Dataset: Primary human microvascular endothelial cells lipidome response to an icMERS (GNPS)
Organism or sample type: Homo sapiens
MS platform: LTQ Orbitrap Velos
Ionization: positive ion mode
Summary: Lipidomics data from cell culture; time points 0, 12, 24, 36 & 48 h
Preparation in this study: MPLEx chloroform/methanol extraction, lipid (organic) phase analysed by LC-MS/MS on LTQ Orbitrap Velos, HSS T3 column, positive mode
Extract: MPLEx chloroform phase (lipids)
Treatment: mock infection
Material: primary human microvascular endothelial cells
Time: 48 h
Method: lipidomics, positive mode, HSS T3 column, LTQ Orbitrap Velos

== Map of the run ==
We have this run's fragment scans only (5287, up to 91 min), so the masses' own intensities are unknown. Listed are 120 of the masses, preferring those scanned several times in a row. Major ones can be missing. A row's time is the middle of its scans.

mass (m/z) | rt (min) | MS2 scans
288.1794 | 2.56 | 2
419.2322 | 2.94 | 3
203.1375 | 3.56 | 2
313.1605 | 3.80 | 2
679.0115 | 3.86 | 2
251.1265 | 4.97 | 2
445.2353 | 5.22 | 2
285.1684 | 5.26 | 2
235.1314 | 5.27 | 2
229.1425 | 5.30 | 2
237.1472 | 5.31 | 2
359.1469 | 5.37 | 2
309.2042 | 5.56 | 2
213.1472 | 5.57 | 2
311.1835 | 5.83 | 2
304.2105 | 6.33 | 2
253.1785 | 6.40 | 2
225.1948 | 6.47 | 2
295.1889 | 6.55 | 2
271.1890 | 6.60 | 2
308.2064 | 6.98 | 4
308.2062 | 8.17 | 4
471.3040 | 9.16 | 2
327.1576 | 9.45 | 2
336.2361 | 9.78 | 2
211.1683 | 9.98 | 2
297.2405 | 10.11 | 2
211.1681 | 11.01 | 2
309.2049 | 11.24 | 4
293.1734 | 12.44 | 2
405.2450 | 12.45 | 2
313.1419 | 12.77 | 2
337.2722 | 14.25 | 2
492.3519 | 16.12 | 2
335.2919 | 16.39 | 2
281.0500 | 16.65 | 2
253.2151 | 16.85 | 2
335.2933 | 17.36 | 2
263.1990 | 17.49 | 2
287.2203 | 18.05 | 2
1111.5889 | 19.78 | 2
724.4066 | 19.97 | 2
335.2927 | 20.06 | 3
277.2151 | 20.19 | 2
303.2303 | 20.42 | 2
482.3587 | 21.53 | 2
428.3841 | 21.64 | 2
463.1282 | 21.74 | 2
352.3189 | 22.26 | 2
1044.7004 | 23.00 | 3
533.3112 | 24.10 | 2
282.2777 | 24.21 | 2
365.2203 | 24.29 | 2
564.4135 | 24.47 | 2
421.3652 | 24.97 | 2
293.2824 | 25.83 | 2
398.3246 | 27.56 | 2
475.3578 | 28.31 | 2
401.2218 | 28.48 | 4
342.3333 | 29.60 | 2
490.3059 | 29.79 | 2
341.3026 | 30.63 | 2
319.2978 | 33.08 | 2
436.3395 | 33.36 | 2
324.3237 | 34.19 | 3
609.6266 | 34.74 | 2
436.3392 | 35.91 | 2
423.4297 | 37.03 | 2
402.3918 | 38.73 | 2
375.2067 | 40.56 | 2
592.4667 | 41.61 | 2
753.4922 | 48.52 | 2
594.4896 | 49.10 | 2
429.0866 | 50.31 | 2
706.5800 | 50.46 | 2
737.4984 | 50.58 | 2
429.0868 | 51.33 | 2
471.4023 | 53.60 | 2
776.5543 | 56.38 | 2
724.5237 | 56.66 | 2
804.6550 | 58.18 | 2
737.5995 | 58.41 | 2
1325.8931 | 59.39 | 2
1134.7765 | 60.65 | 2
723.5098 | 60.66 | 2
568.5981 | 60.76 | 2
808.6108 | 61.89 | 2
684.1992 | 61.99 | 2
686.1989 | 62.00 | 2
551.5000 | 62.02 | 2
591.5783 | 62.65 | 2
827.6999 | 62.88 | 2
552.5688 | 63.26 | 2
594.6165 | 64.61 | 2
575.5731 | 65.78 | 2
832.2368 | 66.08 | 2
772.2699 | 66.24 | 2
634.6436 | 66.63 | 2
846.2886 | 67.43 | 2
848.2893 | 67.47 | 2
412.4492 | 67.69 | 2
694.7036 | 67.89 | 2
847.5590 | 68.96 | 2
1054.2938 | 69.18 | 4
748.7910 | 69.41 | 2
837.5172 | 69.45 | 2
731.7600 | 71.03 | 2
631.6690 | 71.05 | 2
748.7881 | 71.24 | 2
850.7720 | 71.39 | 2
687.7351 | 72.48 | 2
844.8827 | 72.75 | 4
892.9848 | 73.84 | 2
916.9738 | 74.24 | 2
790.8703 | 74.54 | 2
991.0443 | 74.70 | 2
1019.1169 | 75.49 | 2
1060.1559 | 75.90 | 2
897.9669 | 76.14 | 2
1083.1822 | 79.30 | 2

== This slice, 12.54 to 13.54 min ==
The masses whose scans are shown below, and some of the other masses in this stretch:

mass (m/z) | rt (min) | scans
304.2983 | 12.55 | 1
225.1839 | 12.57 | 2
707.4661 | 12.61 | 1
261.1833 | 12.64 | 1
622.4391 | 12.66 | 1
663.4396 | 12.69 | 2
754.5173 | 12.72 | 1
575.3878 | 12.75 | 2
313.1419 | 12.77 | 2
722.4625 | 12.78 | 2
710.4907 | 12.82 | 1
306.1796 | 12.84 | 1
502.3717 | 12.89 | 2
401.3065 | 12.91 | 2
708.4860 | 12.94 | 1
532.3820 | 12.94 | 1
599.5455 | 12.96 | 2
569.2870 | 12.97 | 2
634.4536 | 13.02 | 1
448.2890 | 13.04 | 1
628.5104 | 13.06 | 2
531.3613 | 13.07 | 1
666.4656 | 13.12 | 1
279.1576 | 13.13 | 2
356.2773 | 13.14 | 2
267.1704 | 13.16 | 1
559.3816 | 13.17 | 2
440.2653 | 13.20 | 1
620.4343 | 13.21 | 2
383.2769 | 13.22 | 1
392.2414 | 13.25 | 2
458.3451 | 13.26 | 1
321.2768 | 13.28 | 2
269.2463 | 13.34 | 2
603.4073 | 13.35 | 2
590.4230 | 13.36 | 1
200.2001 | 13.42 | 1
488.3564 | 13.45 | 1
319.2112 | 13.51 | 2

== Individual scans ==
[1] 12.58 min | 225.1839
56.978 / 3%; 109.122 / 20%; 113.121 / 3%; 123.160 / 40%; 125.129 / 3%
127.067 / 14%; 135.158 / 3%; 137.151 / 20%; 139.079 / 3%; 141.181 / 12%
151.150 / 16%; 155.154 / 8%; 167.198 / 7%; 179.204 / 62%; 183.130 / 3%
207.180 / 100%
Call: Composition C14H25O2+; not identified further. A better scan would help confirm this. Much of the strong signal is not assigned to this ion.

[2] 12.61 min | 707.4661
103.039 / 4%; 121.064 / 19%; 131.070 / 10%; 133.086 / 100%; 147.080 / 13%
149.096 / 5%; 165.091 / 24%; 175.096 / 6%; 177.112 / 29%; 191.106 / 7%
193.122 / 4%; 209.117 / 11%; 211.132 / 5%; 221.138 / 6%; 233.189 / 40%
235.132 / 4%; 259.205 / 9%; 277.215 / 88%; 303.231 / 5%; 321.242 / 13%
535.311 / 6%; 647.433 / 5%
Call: Candidate ion formulas, none certain: C35H67N2O12+, score 0.22. By mass alone: 149.096 C10H13O+, 133.086 C6H13O3+, 131.070 C6H11O3+, 121.064 C8H9O+. Commonly read as 133.086 (polyethylene glycol unit), though other structures fit.

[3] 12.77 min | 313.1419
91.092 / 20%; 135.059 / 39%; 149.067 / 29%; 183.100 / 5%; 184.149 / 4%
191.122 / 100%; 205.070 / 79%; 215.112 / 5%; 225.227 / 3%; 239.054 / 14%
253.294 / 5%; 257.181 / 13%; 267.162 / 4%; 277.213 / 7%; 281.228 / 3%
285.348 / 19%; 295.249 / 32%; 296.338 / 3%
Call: Composition C19H21O4+; not identified further. A better scan would help confirm this. Much of the strong signal is not assigned to this ion.

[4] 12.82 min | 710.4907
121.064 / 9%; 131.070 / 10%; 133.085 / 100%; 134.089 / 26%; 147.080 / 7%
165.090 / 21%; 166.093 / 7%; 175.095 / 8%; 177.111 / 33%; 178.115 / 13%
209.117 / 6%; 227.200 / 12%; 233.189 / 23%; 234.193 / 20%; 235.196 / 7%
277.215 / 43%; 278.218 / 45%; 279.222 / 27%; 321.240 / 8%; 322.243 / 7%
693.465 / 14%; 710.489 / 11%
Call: Neutral losses: NH3 to 693.465. By mass alone: 133.085 C6H13O3+, 121.064 C8H9O+. Commonly read as 133.085 (polyethylene glycol unit), though other structures fit.

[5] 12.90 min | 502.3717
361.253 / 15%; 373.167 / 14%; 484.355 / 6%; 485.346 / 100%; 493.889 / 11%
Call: [M+NH4]+ of C27H48O7; a weak lead is CCCCCCCCCc1ccc(OCCOCCOCCOCCOCCOCCO)cc1 or something close to it. A better scan would help confirm this. Confidence 0.51.
Ranked candidates for C27H48O7 [M+NH4]+: CCCCCCCCCc1ccc(OCCOCCOCCOCCOCCOCCO)cc1, p=0.17; CCCCCCC(C)(C)c1ccc(OCCOCCOCCOCCOCCOCCO)cc1, p=0.07; none of these, p=0.76
Assigned peaks: 485.346 = C27H49O7+ (NH3 lost)

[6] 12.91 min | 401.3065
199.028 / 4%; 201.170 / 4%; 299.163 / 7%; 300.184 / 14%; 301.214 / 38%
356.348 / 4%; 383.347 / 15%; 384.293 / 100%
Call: Ion formula probably C22H42NO5+. What was isolated is the M+1 isotope of that ion.

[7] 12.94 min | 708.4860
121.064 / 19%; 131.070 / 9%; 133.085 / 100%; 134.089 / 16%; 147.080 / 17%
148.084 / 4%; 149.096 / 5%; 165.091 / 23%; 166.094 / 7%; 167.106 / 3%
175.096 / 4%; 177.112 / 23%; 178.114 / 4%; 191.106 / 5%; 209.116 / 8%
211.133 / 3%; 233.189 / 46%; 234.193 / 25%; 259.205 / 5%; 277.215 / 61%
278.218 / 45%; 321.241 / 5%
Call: [M+NH4]+ of C36H66O12; a weak lead is CCCCCCCCc1ccc(OCCOCCOCCOCCOCCOCCOCCOCCOCCOCCOCCO)cc1 or something close to it. Confidence 0.51.
Ranked candidates for C36H66O12 [M+NH4]+: CCCCCCCCc1ccc(OCCOCCOCCOCCOCCOCCOCCOCCOCCOCCOCCO)cc1, p=0.21; Octoxynol-11, CC(C)(C)CC(C)(C)c1ccc(OCCOCCOCCOCCOCCOCCOCCOCCOCCOCCOCCO)cc1, p=0.19; none of these, p=0.60
Assigned peaks: 121.064 = C8H9O+; 131.070 = C6H11O3+; 133.085 = C6H13O3+; 147.080 = C10H11O+; 149.096 = C10H13O+; 165.091 = C10H13O2+; 177.112 = C8H17O4+; 191.106 = C12H15O2+; 209.116 = C12H17O3+; 233.189 = C16H25O+; 259.205 = C18H27O+; 277.215 = C18H29O2+; 321.241 = C20H33O3+

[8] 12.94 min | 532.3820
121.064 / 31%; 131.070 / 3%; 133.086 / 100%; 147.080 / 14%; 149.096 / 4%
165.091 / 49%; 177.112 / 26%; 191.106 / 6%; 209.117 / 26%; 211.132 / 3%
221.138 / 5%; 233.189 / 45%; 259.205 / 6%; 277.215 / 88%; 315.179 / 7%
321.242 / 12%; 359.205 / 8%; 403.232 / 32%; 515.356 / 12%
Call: Likely CC(C)(C)CC(C)(C)c1ccc(OCCOCCOCCOCCOCCOCCOCCO)cc1 (C28H50O8, [M+NH4]+). Confidence 0.74. Likely class: Benzene and substituted derivatives.
Ranked candidates for C28H50O8 [M+NH4]+: CC(C)(C)CC(C)(C)c1ccc(OCCOCCOCCOCCOCCOCCOCCO)cc1, p=0.74; none of these, p=0.26
Assigned peaks: 121.064 = C8H9O+; 147.080 = C10H11O+; 165.091 = C10H13O2+; 191.106 = C12H15O2+; 209.117 = C12H17O3+; 233.189 = C16H25O+ (*CCOc1ccc(C(C)(C)CC(C)(C)C)cc1); 259.205 = C18H27O+; 277.215 = C18H29O2+ (*CCOCCOc1ccc(C(C)(C)CC(C)(C)C)cc1); 315.179 = C16H27O6+; 359.205 = C18H31O7+; 403.232 = C20H35O8+ (*c1ccc(OCCOCCOCCOCCOCCOCCOCCO)cc1); 515.356 = C28H51O8+ (NH3 lost)

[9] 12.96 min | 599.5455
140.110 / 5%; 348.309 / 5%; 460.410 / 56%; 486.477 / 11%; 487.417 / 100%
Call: Composition C35H67N8+; not identified further. A better scan would help confirm this.

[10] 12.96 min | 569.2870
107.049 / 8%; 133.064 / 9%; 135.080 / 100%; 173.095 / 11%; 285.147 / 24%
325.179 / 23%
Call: [M+H]+ of C36H40O6; a weak lead is CC(C)(c1ccc(O)cc1)c1ccc(OCC(O)COc2ccc(C(C)(C)c3ccc(OCC4CO4)cc3)cc2)cc1 or something close to it. Confidence 0.51. Likely class: Benzene and substituted derivatives.
Assigned peaks: 107.049 = C7H7O+; 133.064 = C9H9O+; 135.080 = C9H11O+; 173.095 = C12H13O+; 285.147 = C18H21O3+; 325.179 = C21H25O3+

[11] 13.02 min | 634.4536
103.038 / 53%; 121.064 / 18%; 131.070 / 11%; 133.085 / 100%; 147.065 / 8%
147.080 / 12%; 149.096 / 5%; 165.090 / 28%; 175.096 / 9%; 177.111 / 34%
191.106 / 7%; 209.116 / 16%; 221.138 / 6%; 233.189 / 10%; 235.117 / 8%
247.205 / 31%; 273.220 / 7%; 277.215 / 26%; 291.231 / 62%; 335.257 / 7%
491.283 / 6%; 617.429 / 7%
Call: [M+NH4]+ of C33H60O10; probably Nonoxynol-9, CCCCCCCCCc1ccc(OCCOCCOCCOCCOCCOCCOCCOCCOCCO)cc1 or a near isomer. Confidence 0.90.
Ranked candidates for C33H60O10 [M+NH4]+: Nonoxynol-9, CCCCCCCCCc1ccc(OCCOCCOCCOCCOCCOCCOCCOCCOCCO)cc1, p=0.49; CCC(C)CCC(CC)c1ccc(OCCOCCOCCOCCOCCOCCOCCOCCOCCO)cc1, p=0.05; CCCCCCC(C)(C)c1ccc(OCCOCCOCCOCCOCCOCCOCCOCCOCCO)cc1, p=0.03; none of these, p=0.43
Assigned peaks: 103.038 = C4H7O3+; 121.064 = C8H9O+; 131.070 = C6H11O3+; 133.085 = C6H13O3+; 147.065 = C6H11O4+; 147.080 = C10H11O+; 149.096 = C10H13O+; 165.090 = C10H13O2+; 175.096 = C8H15O4+; 177.111 = C8H17O4+; 191.106 = C12H15O2+; 209.116 = C12H17O3+; 221.138 = C10H21O5+; 233.189 = C16H25O+; 235.117 = C10H19O6+; 247.205 = C17H27O+; 273.220 = C19H29O+; 277.215 = C18H29O2+; 291.231 = C19H31O2+; 335.257 = C21H35O3+; 491.283 = C24H43O10+

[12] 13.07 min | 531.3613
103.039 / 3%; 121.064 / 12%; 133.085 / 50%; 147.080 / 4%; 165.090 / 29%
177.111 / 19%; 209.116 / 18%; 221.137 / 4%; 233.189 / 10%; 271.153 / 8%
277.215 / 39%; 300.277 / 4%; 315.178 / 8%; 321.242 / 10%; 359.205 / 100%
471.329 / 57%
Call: Ion formula probably C27H51N2O8+. Confidence 0.58.
Ranked candidates for C27H47NO8 [M+NH4]+: CC(C)(C)CC(C)(C)c1ccc(OCCOCCOCCOCCOCCOCCOC(N)=O)cc1 (in silico), p=0.20; none of these, p=0.80
Assigned peaks: 121.064 = C8H9O+; 147.080 = C10H11O+; 165.090 = C10H13O2+; 209.116 = C12H17O3+; 233.189 = C16H25O+; 271.153 = C14H23O5+; 277.215 = C18H29O2+; 315.178 = C16H27O6+; 321.242 = C20H33O3+; 359.205 = C18H31O7+; 471.329 = C26H47O7+ (CH4N2O lost)

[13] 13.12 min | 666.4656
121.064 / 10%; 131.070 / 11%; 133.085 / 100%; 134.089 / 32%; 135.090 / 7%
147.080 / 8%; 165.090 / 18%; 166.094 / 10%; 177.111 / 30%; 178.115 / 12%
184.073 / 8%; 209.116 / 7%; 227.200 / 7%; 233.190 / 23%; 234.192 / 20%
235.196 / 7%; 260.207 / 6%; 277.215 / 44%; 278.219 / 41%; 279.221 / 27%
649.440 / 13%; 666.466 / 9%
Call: Ion formula probably C34H66NO11+. What was isolated is the M+2 isotope of that ion. Confidence 0.70.

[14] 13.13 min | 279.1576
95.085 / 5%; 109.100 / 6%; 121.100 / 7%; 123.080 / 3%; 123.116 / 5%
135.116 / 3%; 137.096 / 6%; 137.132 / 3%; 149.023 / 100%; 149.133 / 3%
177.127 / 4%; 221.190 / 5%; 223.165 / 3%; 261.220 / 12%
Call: Likely formula C16H22O4 ([M+H]+, ion C16H23O4+). Confidence 0.91. Likely class: Benzene and substituted derivatives.
Assigned peaks: 95.085 = C7H11+; 109.100 = C8H13+; 121.100 = C9H13+; 123.116 = C9H15+; 137.096 = C9H13O+; 149.023 = C8H5O3+

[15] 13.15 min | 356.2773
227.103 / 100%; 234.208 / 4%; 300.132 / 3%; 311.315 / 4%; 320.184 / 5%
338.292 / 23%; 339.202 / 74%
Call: Composition C20H38NO4+; not identified further. A better scan would help confirm this. Much of the strong signal is not assigned to this ion.

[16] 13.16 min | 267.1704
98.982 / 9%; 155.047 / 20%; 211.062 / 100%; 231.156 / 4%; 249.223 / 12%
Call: Ion formula probably C12H28O4P+. Much of the strong signal is not assigned to this ion.

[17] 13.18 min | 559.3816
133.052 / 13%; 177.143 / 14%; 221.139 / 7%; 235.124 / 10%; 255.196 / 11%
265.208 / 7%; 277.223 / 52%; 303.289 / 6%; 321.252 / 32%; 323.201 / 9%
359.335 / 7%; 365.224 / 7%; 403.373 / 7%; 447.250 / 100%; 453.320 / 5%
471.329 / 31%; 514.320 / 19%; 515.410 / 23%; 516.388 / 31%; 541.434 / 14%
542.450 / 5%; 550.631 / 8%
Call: Composition C30H55O9+; not identified further. A better scan would help confirm this. Much of the strong signal is not assigned to this ion.

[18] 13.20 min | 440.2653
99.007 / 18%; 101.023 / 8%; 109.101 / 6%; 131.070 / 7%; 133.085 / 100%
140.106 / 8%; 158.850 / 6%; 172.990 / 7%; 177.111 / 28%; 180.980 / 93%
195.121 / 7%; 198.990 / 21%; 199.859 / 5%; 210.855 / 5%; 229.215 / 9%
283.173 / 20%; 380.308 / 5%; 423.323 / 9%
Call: Tentatively Docusate, CCCCC(CC)COC(=O)CC(C(=O)OCC(CC)CCCC)S(=O)(=O)O (C20H38O7S, [M+NH4]+). Confidence 0.63. Likely class: Fatty Acyls.
Ranked candidates for C20H38O7S [M+NH4]+: Docusate, CCCCC(CC)COC(=O)CC(C(=O)OCC(CC)CCCC)S(=O)(=O)O, p=0.63; 1,4-dioctoxy-1,4-dioxobutane-2-sulfonic acid, CCCCCCCCOC(=O)CC(C(=O)OCCCCCCCC)S(=O)(=O)O, p=0.07; 1,4-di(octan-3-yloxy)-1,4-dioxobutane-2-sulfonic acid, CCCCCC(CC)OC(=O)CC(C(=O)OC(CC)CCCCC)S(=O)(=O)O, p=0.04; 4-hexadecoxy-4-oxo-3-sulfobutanoic acid, CCCCCCCCCCCCCCCCOC(=O)C(CC(=O)O)S(=O)(=O)O, p=0.04; 1,4-di(octan-4-yloxy)-1,4-dioxobutane-2-sulfonic acid, CCCCC(CCC)OC(=O)CC(C(=O)OC(CCC)CCCC)S(=O)(=O)O, p=0.03; none of these, p=0.19
Assigned peaks: 99.007 = C4H3O3+; 101.023 = C4H5O3+; 109.101 = C8H13+; 131.070 = C6H11O3+; 133.085 = C6H13O3+; 172.990 = C6H5O4S+; 177.111 = C8H17O4+; 180.980 = C4H5O6S+; 198.990 = C4H7O7S+; 229.215 = C14H29O2+; 283.173 = C12H27O7+

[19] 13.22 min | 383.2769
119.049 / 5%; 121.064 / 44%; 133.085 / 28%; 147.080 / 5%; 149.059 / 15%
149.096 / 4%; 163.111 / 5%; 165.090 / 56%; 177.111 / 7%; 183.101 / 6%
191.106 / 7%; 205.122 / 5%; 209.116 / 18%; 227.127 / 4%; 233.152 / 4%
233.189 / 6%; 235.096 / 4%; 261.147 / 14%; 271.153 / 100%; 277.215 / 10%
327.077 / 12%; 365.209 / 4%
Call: Likely Triton X-45(n=4), CC(C)(C)CC(C)(C)c1ccc(OCCOCCOCCOCCO)cc1 (C22H38O5, [M+H]+). Confidence 0.75. Likely class: Benzene and substituted derivatives.
Ranked candidates for C22H38O5 [M+H]+: Triton X-45(n=4), CC(C)(C)CC(C)(C)c1ccc(OCCOCCOCCOCCO)cc1, p=0.75; none of these, p=0.25
Assigned peaks: 119.049 = C8H7O+; 121.064 = C8H9O+; 147.080 = C10H11O+; 149.059 = C9H9O2+; 163.111 = C11H15O+; 165.090 = C10H13O2+; 183.101 = C10H15O3+; 191.106 = C12H15O2+; 205.122 = C13H17O2+; 209.116 = C12H17O3+; 227.127 = C12H19O4+; 233.189 = C16H25O+ (*CCOc1ccc(C(C)(C)CC(C)(C)C)cc1); 271.153 = C14H23O5+ (*c1ccc(OCCOCCOCCOCCO)cc1); 277.215 = C18H29O2+ (*CCOCCOc1ccc(C(C)(C)CC(C)(C)C)cc1)

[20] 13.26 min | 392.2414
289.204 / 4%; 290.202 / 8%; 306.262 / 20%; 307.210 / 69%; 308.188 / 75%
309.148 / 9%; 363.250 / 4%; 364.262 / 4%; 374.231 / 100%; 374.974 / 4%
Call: Ion formula probably C22H34NO5+.

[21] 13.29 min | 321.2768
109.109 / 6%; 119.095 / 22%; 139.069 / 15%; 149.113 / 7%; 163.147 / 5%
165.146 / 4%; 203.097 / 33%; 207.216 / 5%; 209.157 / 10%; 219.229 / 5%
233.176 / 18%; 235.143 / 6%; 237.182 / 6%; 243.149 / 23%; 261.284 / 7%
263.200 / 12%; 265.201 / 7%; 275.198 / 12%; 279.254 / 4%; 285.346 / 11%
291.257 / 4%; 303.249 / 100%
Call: Ion formula probably C21H37O2+. Much of the strong signal is not assigned to this ion.

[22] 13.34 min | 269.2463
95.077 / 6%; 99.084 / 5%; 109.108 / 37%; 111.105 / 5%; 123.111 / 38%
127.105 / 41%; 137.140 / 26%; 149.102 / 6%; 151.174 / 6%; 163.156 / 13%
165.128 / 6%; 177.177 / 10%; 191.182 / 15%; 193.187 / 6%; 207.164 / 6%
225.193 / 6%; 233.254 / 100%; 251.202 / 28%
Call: Composition C17H33O2+; not identified further. A better scan would help confirm this. Much of the strong signal is not assigned to this ion.

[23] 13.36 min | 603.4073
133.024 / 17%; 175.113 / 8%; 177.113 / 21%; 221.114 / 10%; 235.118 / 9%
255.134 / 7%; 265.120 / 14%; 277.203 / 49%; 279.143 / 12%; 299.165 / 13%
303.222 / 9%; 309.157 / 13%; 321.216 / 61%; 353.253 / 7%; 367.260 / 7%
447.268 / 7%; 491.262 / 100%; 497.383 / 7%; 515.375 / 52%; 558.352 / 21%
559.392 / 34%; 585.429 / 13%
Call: Ion formula probably C32H59O10+. A better scan would help confirm this. Much of the strong signal is not assigned to this ion.

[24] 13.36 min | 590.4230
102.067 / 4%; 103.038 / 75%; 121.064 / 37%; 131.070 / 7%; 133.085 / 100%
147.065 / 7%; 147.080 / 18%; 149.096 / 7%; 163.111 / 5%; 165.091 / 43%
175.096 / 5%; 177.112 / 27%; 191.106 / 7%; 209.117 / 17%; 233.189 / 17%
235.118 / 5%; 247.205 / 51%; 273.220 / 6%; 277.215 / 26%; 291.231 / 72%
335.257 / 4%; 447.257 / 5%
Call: [M+NH4]+ of C31H56O9; a weak lead is CCCCCCCCCc1ccc(OCCOCCOCCOCCOCCOCCOCCOCCO)cc1 or something close to it. Confidence 0.52.
Ranked candidates for C31H56O9 [M+NH4]+: CCCCCCCCCc1ccc(OCCOCCOCCOCCOCCOCCOCCOCCO)cc1, p=0.13; CCCCCCC(C)(C)c1ccc(OCCOCCOCCOCCOCCOCCOCCOCCO)cc1, p=0.11; none of these, p=0.76
Assigned peaks: 103.038 = C4H7O3+; 121.064 = C8H9O+; 131.070 = C6H11O3+; 147.065 = C6H11O4+; 147.080 = C10H11O+; 149.096 = C10H13O+; 163.111 = C11H15O+; 165.091 = C10H13O2+; 175.096 = C8H15O4+; 191.106 = C12H15O2+; 209.117 = C12H17O3+; 233.189 = C16H25O+; 235.118 = C10H19O6+; 247.205 = C17H27O+; 273.220 = C19H29O+; 277.215 = C18H29O2+; 291.231 = C19H31O2+; 447.257 = C22H39O9+

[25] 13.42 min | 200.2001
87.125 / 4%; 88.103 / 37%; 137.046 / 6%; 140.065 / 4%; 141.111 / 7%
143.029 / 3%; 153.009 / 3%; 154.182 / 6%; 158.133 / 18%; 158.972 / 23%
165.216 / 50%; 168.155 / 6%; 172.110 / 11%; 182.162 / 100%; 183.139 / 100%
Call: Ion formula probably C12H26NO+.

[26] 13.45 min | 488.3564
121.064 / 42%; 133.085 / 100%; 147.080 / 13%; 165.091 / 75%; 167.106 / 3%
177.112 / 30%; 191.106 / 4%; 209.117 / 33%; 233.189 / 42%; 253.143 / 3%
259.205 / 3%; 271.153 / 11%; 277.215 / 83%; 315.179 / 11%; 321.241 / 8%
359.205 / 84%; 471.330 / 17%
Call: Likely CC(C)(C)CC(C)(C)c1ccc(OCCOCCOCCOCCOCCOCCO)cc1 (C26H46O7, [M+NH4]+). Confidence 0.73. Likely class: Benzene and substituted derivatives.
Ranked candidates for C26H46O7 [M+NH4]+: CC(C)(C)CC(C)(C)c1ccc(OCCOCCOCCOCCOCCOCCO)cc1, p=0.73; none of these, p=0.27
Assigned peaks: 121.064 = C8H9O+; 147.080 = C10H11O+; 165.091 = C10H13O2+; 191.106 = C12H15O2+; 209.117 = C12H17O3+; 233.189 = C16H25O+ (*CCOc1ccc(C(C)(C)CC(C)(C)C)cc1); 271.153 = C14H23O5+; 315.179 = C16H27O6+; 359.205 = C18H31O7+ (*c1ccc(OCCOCCOCCOCCOCCOCCO)cc1); 471.330 = C26H47O7+ (NH3 lost)

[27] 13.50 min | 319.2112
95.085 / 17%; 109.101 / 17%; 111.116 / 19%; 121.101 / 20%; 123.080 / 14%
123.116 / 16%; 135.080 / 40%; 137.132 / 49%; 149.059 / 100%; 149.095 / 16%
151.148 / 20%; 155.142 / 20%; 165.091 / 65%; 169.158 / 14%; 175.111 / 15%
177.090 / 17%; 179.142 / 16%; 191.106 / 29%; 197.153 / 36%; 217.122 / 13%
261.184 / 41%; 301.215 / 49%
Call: By mass alone: 169.158 C11H21O+, 155.142 C10H19O+, 151.148 C11H19+, 137.132 C10H17+, 123.116 C9H15+, 111.116 C8H15+, 109.101 C8H13+, 95.085 C7H11+.

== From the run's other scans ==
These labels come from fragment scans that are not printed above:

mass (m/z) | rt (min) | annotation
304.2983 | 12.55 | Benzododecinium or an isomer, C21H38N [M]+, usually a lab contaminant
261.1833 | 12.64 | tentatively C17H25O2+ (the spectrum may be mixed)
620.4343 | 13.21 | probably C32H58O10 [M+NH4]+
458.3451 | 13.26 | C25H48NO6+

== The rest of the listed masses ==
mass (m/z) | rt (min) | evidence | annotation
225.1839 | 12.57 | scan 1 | probably C14H25O2+ (the spectrum may be mixed)
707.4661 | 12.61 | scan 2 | unknown
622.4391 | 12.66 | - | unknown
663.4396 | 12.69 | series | probably a PEG-type polymer or detergent, in a series with steps of C2H4O
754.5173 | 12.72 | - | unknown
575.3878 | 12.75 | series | probably a PEG-type polymer or detergent, in a series with steps of C2H4O
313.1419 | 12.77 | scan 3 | probably C19H21O4+ (the spectrum may be mixed)
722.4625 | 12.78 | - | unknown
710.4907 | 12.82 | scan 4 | unknown
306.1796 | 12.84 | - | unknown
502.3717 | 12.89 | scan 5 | tentatively CCCCCCCCCc1ccc(OCCOCCOCCOCCOCCOCCO)cc1 or an isomer, C27H48O7 [M+NH4]+, usually a lab contaminant
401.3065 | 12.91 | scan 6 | perhaps an isotope peak of C22H42NO5+
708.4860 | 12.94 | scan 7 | tentatively CCCCCCCCc1ccc(OCCOCCOCCOCCOCCOCCOCCOCCOCCOCCOCCO)cc1 or an isomer, C36H66O12 [M+NH4]+, usually a lab contaminant
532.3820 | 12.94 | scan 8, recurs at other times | likely CC(C)(C)CC(C)(C)c1ccc(OCCOCCOCCOCCOCCOCCOCCO)cc1, C28H50O8 [M+NH4]+, usually a lab contaminant (perhaps background, or a peak's tail)
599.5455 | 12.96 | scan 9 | probably C35H67N8+
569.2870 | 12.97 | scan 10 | tentatively CC(C)(c1ccc(O)cc1)c1ccc(OCC(O)COc2ccc(C(C)(C)c3ccc(OCC4CO4)cc3)cc2)cc1 or an isomer, C36H40O6 [M+H]+, usually a lab contaminant
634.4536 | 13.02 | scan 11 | likely Nonoxynol-9 or an isomer, C33H60O10 [M+NH4]+, usually a lab contaminant
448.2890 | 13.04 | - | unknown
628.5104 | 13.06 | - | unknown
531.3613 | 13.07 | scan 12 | tentatively C27H51N2O8+
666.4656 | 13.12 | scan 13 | perhaps an isotope peak of C34H66NO11+
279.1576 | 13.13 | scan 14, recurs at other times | probably C16H22O4 [M+H]+ (perhaps background, or a peak's tail)
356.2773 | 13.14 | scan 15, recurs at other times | probably C20H38NO4+ (the spectrum may be mixed) (perhaps background, or a peak's tail)
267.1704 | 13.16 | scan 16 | tentatively C12H28O4P+ (the spectrum may be mixed)
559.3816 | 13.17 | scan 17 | probably C30H55O9+ (the spectrum may be mixed)
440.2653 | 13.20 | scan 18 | tentatively Docusate, C20H38O7S [M+NH4]+, usually a lab contaminant
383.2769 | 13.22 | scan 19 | likely Triton X-45(n=4), C22H38O5 [M+H]+, usually a lab contaminant
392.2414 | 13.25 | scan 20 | tentatively C22H34NO5+
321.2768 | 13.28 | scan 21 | tentatively C21H37O2+ (the spectrum may be mixed)
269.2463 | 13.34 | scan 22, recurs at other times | probably C17H33O2+ (the spectrum may be mixed) (perhaps background, or a peak's tail)
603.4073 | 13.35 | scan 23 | tentatively C32H59O10+ (the spectrum may be mixed)
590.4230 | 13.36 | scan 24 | tentatively CCCCCCCCCc1ccc(OCCOCCOCCOCCOCCOCCOCCOCCO)cc1 or an isomer, C31H56O9 [M+NH4]+, usually a lab contaminant
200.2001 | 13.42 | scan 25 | tentatively C12H26NO+
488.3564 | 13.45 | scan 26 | likely CC(C)(C)CC(C)(C)c1ccc(OCCOCCOCCOCCOCCOCCO)cc1, C26H46O7 [M+NH4]+, usually a lab contaminant
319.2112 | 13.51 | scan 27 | unknown